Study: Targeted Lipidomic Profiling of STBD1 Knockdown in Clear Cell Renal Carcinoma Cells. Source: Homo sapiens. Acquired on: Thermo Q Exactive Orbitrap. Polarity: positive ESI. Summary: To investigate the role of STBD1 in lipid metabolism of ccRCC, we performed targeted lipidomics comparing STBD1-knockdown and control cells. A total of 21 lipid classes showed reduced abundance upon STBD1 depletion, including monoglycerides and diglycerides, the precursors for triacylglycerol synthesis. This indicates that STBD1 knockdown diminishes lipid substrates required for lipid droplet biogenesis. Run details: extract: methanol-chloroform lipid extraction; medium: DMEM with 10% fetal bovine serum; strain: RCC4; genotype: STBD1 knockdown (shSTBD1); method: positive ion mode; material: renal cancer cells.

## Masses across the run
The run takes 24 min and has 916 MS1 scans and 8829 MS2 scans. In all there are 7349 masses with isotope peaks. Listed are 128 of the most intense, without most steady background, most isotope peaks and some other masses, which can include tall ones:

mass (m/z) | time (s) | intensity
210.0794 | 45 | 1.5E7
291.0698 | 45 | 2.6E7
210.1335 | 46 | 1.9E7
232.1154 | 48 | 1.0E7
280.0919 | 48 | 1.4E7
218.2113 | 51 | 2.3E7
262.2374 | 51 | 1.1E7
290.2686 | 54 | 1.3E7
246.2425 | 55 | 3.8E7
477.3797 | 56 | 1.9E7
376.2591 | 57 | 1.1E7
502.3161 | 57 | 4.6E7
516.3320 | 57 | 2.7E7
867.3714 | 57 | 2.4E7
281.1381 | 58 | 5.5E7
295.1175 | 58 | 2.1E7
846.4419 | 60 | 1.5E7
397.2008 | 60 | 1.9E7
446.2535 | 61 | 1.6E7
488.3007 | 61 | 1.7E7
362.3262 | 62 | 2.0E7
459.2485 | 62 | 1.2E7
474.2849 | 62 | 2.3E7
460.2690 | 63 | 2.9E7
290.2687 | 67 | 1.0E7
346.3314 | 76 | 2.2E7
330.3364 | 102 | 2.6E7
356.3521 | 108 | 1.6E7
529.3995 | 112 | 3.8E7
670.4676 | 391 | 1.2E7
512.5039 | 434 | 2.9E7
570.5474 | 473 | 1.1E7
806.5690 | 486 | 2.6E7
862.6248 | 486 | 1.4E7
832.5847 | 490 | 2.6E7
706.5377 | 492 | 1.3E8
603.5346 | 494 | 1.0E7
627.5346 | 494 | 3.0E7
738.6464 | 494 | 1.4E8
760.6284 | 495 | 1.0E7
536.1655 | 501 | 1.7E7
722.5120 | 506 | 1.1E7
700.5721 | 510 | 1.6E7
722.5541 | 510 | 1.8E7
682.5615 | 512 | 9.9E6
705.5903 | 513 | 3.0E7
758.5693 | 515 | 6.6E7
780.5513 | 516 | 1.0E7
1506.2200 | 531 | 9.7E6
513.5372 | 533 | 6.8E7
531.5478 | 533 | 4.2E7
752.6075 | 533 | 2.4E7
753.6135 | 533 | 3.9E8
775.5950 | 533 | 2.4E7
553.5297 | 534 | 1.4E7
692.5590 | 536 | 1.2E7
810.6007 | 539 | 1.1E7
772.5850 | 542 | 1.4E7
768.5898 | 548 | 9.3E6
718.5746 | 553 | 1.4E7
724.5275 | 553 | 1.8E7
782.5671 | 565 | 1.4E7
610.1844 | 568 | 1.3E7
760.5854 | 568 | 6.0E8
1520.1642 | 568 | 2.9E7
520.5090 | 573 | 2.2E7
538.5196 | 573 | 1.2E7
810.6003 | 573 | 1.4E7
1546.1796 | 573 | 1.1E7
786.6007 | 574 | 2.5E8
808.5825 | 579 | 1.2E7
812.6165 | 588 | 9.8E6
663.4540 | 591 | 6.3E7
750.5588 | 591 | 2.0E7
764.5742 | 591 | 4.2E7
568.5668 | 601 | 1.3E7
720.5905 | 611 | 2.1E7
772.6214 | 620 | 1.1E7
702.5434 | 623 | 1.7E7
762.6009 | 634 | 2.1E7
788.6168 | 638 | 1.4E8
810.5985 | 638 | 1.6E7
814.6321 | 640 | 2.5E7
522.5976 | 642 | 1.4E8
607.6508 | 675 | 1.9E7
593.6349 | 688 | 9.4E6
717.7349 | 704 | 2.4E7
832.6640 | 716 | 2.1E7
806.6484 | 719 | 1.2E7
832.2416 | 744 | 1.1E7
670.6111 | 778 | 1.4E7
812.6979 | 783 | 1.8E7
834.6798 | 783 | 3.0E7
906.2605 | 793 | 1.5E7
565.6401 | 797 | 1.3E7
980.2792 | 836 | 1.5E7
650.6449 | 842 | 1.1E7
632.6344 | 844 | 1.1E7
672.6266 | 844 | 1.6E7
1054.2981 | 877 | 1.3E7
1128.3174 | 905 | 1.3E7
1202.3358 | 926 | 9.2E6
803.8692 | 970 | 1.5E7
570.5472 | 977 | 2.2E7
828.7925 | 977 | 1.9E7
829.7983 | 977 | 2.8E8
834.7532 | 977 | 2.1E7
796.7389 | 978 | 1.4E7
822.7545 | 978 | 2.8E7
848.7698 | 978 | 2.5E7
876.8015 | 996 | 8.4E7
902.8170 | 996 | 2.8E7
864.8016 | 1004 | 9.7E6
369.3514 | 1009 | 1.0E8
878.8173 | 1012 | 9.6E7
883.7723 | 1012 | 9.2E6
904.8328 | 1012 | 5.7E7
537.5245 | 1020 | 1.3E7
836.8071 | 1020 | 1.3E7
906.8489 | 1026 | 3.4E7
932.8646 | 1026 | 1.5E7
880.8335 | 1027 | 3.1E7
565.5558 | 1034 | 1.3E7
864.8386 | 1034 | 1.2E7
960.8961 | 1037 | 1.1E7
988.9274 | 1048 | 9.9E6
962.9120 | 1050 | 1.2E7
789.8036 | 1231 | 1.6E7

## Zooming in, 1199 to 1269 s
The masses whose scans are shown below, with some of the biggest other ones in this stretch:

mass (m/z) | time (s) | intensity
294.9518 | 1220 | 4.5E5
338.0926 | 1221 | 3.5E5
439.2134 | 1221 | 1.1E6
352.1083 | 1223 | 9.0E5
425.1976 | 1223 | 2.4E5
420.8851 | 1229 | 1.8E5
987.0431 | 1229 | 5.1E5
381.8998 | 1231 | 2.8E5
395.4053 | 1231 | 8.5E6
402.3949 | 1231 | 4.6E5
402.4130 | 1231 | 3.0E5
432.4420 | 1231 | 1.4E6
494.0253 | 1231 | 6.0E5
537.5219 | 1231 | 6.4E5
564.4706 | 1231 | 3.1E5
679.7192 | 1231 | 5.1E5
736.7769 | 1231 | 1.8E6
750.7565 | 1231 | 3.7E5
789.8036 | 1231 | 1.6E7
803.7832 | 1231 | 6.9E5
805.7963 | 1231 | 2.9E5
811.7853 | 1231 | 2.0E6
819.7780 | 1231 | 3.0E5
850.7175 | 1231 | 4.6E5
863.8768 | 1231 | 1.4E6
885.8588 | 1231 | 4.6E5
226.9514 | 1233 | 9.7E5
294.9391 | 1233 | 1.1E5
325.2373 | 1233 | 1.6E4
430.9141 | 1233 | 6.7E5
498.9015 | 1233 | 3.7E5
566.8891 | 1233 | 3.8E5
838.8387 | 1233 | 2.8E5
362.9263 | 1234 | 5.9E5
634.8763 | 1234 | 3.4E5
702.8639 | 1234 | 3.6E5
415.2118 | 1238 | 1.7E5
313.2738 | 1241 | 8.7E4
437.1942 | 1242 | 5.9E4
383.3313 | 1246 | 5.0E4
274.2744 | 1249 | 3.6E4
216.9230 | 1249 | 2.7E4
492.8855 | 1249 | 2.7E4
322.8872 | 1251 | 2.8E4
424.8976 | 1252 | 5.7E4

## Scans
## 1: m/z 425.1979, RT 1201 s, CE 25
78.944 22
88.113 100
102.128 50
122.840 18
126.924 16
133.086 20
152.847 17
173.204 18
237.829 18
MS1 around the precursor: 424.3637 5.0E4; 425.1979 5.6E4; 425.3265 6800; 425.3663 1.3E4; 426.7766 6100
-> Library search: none. No confident formula. Small ions: 133.086 C6H13O3+, 102.128 C6H16N+, 88.113 C5H14N+.

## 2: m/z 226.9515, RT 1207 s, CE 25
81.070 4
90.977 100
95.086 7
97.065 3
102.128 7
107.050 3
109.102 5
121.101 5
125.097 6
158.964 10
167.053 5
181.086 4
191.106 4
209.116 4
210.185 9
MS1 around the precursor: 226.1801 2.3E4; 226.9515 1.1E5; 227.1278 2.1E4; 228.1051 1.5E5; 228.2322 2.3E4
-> Reads as salt cluster ion.

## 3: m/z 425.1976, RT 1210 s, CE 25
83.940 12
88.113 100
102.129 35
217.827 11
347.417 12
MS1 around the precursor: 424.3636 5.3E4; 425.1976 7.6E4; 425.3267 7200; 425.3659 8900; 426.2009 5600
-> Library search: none. No confident formula. Small ions: 102.129 C6H16N+, 88.113 C5H14N+.

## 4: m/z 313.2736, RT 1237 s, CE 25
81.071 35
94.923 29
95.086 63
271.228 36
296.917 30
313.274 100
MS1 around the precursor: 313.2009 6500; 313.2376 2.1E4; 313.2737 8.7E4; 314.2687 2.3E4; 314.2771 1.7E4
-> The ion is C19H37O3+.
Peaks:
81.071 = C6H9+
95.086 = C7H11+
271.228 = C16H31O3+
313.274 = precursor
Possible structures for C19H38O4 [M+H-H2O]+ (probability):
2,4-dihydroxyheptadecyl acetate, CCCCCCCCCCCCCC(O)CC(O)COC(C)=O, p=0.12
something else, p=0.88

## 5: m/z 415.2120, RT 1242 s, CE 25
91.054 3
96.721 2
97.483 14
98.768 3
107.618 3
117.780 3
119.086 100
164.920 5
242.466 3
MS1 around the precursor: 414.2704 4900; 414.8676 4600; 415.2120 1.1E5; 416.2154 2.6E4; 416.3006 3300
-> Best ion formula, uncertain: C24H31O6+.
Peaks:
119.086 = C9H11+

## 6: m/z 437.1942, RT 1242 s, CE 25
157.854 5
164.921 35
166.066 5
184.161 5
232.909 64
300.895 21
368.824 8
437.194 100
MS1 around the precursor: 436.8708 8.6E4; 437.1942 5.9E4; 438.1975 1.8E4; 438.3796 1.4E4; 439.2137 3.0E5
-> Best ion formula, uncertain: C24H30NaO6+. This ion alone may not settle the call. Some main peaks are unassigned, so the spectrum may be mixed. The spectrum may be mixed.

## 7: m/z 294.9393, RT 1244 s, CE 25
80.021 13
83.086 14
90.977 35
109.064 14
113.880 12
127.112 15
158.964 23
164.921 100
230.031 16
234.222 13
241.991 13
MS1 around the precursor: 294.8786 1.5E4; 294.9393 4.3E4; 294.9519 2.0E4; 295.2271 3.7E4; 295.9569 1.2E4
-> Reads as salt cluster ion. This scan alone may not settle the call. The spectrum may be mixed.

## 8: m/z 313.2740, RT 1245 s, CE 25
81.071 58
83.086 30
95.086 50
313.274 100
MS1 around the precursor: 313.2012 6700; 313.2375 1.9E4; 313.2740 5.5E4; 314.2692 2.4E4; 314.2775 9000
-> The ion is C19H37O3+.
Peaks:
81.071 = C6H9+
83.086 = C6H11+
95.086 = C7H11+
313.274 = precursor

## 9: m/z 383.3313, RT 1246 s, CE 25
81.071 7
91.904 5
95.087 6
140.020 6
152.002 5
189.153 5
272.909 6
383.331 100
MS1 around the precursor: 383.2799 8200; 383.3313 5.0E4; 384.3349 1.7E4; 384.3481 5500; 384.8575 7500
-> Best ion formula, uncertain: C27H43O+.

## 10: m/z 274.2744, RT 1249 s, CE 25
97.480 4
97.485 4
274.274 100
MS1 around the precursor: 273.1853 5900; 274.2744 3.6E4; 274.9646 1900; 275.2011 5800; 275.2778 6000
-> Best ion formula, uncertain: C16H36NO2+. This scan alone may not settle the call.

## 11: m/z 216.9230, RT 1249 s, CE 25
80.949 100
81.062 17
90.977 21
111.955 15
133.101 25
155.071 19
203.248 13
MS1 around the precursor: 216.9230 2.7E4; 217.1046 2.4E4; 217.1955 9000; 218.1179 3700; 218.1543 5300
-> Likely salt cluster ion: C2H2O4ClNa4+. This scan alone may not settle the call. The spectrum may be mixed.

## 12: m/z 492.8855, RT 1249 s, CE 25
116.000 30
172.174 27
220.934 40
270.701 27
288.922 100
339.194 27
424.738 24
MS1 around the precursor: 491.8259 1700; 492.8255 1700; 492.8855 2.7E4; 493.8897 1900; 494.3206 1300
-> Reads as inorganic or metal-containing ion.

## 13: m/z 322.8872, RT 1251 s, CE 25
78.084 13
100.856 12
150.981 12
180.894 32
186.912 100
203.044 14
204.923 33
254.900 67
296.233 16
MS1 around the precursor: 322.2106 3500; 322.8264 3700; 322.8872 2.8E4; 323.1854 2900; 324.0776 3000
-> Reads as inorganic or metal-containing ion.

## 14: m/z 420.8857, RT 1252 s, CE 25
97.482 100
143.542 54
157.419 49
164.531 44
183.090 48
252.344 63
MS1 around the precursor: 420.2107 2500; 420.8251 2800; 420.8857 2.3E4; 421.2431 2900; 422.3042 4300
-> Reads as inorganic or metal-containing ion. This scan alone may not settle the call.

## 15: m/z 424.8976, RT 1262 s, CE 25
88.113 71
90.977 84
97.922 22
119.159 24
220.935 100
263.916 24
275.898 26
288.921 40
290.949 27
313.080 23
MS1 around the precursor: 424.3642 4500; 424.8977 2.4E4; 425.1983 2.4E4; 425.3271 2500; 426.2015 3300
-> Reads as inorganic or metal-containing ion. The spectrum may be mixed.

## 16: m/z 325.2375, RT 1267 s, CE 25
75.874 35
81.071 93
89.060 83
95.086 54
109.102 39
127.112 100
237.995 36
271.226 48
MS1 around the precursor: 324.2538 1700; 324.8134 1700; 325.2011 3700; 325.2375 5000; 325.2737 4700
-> Best ion formula, uncertain: C19H33O4+. The spectrum may be mixed.
Peaks:
81.071 = C6H9+
95.086 = C7H11+
109.102 = C8H13+
127.112 = C8H15O+
Possible structures for C19H32O4 [M+H]+ (probability):
1-Acetoxy-2-hydroxy-16-heptadecyn-4-one, C#CCCCCCCCCCCCC(=O)CC(O)COC(C)=O, p=0.43
something else, p=0.57

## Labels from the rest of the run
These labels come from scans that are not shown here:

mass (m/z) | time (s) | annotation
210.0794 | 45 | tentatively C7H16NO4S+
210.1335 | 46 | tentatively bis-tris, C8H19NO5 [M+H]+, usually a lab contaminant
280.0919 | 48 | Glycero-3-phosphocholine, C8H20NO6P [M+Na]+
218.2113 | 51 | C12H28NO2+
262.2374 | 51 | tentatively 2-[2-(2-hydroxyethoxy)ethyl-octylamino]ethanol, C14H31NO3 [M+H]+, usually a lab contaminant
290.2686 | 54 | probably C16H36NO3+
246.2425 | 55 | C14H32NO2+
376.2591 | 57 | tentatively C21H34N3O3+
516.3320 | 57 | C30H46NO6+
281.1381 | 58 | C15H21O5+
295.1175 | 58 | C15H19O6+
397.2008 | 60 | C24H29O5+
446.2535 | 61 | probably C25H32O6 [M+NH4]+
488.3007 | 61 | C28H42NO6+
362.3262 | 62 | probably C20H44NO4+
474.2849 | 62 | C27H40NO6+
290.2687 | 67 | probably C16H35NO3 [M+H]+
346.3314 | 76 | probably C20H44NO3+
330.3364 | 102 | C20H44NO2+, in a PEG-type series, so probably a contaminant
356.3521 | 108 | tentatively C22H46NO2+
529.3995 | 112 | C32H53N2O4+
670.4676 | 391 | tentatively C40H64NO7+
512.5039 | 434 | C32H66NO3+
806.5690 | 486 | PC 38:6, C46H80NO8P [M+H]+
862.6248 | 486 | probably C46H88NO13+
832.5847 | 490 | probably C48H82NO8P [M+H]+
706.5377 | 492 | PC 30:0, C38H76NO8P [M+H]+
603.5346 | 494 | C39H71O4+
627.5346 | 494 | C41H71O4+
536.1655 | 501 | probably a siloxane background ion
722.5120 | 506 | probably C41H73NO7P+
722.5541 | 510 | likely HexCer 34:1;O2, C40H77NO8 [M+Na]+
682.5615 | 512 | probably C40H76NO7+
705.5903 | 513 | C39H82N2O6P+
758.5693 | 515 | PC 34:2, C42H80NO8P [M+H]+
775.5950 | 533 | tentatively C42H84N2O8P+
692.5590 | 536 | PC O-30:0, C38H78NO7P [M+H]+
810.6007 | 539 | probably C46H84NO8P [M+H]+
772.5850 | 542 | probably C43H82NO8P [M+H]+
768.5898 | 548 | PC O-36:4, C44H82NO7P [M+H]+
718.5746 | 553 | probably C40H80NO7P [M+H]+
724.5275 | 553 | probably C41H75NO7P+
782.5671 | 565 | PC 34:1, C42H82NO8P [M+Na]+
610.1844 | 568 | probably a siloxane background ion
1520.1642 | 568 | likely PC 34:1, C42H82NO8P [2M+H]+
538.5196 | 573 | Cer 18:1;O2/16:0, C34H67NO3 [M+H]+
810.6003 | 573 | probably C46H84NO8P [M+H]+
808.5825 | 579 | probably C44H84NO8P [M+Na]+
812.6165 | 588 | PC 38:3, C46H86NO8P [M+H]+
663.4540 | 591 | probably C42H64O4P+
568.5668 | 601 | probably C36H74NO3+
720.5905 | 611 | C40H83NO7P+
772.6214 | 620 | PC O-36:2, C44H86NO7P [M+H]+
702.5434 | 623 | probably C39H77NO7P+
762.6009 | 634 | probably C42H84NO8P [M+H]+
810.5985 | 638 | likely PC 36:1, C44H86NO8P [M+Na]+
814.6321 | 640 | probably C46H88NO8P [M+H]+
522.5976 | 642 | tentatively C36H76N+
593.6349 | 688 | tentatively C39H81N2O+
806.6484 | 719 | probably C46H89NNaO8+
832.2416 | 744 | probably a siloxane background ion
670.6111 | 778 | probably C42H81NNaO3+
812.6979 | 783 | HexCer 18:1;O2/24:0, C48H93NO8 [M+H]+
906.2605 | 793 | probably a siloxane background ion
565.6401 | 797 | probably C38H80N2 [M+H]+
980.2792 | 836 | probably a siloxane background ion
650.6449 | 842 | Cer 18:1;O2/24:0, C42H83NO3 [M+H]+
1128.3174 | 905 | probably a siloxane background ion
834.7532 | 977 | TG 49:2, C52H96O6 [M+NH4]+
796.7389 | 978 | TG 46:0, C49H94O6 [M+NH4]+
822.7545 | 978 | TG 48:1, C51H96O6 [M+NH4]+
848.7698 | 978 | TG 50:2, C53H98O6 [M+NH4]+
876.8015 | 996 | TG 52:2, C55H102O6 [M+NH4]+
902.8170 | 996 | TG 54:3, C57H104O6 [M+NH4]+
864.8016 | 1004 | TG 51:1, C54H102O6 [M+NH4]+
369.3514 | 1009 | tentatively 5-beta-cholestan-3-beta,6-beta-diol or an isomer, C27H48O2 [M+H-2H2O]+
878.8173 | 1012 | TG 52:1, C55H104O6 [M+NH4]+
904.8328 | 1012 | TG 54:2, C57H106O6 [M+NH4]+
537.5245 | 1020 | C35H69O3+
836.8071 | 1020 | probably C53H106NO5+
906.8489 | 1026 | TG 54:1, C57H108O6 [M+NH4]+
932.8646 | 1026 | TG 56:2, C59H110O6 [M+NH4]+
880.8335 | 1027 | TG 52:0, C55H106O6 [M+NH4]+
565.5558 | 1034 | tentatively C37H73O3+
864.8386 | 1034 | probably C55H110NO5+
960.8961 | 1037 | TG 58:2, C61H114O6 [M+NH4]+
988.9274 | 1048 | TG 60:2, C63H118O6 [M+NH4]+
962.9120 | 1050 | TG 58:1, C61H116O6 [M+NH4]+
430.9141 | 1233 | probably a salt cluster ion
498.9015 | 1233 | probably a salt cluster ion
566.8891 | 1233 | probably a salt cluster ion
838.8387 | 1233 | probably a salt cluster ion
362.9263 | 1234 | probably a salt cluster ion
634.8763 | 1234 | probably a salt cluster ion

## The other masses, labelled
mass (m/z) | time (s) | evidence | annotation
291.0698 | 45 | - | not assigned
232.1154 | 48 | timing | probably [M+Na]+ of the molecule that gives 210.1335 (tentatively bis-tris), usually a lab contaminant
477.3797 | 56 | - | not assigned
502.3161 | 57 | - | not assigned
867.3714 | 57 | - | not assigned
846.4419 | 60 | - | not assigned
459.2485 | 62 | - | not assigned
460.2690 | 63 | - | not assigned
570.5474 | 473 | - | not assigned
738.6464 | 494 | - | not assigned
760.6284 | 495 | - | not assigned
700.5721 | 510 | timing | probably [M+H]+ of the molecule that gives 722.5541 (likely HexCer 34:1;O2)
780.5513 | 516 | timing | probably [M+Na]+ of the molecule that gives 758.5693 (PC 34:2)
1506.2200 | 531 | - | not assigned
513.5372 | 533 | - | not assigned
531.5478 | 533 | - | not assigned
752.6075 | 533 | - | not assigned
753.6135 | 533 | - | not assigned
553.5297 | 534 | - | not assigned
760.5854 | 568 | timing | probably [M+H]+ of the molecule that gives 782.5671 (PC 34:1)
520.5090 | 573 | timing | probably [M+H-H2O]+ of the molecule that gives 538.5196 (Cer 18:1;O2/16:0)
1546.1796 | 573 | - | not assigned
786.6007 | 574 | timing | probably [M+H]+ of the molecule that gives 808.5825 (C44H84NO8P)
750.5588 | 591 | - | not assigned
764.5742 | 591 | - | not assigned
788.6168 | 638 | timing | probably [M+H]+ of the molecule that gives 810.5985 (likely PC 36:1)
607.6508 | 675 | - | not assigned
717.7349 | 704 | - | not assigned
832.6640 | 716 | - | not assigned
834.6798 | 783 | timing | probably [M+Na]+ of the molecule that gives 812.6979 (HexCer 18:1;O2/24:0)
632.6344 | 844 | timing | probably [M+H-H2O]+ of the molecule that gives 650.6449 (Cer 18:1;O2/24:0)
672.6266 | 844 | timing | probably [M+Na]+ of the molecule that gives 650.6449 (Cer 18:1;O2/24:0)
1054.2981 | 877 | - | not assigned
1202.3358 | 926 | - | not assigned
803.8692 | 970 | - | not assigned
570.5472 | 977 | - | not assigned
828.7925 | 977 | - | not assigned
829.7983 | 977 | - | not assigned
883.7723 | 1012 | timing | probably [M+Na]+ of the molecule that gives 878.8173 (TG 52:1)
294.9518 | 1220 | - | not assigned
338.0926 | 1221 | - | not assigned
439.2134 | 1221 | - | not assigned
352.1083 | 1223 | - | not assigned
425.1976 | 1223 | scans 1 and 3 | not assigned
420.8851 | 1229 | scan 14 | probably an inorganic or metal-containing ion
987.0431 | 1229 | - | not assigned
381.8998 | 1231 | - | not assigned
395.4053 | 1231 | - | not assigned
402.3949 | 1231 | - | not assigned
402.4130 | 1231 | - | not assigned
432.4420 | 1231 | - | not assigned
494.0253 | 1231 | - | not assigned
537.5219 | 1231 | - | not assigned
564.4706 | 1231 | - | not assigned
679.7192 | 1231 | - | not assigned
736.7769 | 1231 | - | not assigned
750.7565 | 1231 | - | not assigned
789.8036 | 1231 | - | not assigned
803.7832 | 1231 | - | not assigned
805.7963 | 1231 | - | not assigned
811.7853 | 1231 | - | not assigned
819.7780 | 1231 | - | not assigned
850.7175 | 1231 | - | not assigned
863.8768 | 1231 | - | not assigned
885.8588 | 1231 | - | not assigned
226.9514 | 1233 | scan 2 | probably a salt cluster ion
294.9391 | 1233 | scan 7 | probably a salt cluster ion
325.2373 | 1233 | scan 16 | tentatively C19H33O4+ (the spectrum may be mixed)
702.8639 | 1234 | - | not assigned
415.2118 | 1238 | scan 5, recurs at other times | tentatively C24H31O6+ (perhaps background, or a peak's tail)
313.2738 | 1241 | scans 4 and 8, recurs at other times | C19H37O3+ (perhaps background, or a peak's tail)
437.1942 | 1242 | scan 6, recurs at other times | tentatively C24H30NaO6+ (the spectrum may be mixed) (perhaps background, or a peak's tail)
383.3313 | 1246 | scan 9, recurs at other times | tentatively C27H43O+ (perhaps background, or a peak's tail)
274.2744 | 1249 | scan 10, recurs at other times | tentatively C16H36NO2+ (perhaps background, or a peak's tail)
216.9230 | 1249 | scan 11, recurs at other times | probably a salt cluster ion (perhaps background, or a peak's tail)
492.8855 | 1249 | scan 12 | probably an inorganic or metal-containing ion
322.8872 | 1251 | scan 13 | probably an inorganic or metal-containing ion
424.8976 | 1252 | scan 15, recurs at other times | probably an inorganic or metal-containing ion (perhaps background, or a peak's tail)

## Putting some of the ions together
- At 46 s, 2 masses probably come from one molecule, tentatively bis-tris (C8H19NO5), usually a lab contaminant: 210.1335 [M+H]+ and 232.1154 [M+Na]+.
- At 510 s, 2 masses probably come from one molecule, likely HexCer 34:1;O2 (C40H77NO8): 722.5541 [M+Na]+ and 700.5721 [M+H]+.
- At 515 s, 2 masses probably come from one molecule, PC 34:2 (C42H80NO8P): 758.5693 [M+H]+ and 780.5513 [M+Na]+.
- At 565 s, 2 masses probably come from one molecule, PC 34:1 (C42H82NO8P): 782.5671 [M+Na]+ and 760.5854 [M+H]+.
- At 573 s, 2 masses probably come from one molecule, Cer 18:1;O2/16:0 (C34H67NO3): 538.5196 [M+H]+ and 520.5090 [M+H-H2O]+.
- At 579 s, 2 masses probably come from one molecule, C44H84NO8P: 808.5825 [M+Na]+ and 786.6007 [M+H]+.
- At 638 s, 2 masses probably come from one molecule, likely PC 36:1 (C44H86NO8P): 810.5985 [M+Na]+ and 788.6168 [M+H]+.
- At 783 s, 2 masses probably come from one molecule, HexCer 18:1;O2/24:0 (C48H93NO8): 812.6979 [M+H]+ and 834.6798 [M+Na]+.
- At 842 s, 3 masses probably come from one molecule, Cer 18:1;O2/24:0 (C42H83NO3): 650.6449 [M+H]+, 672.6266 [M+Na]+ and 632.6344 [M+H-H2O]+.
- At 1012 s, 2 masses probably come from one molecule, TG 52:1 (C55H104O6): 878.8173 [M+NH4]+ and 883.7723 [M+Na]+.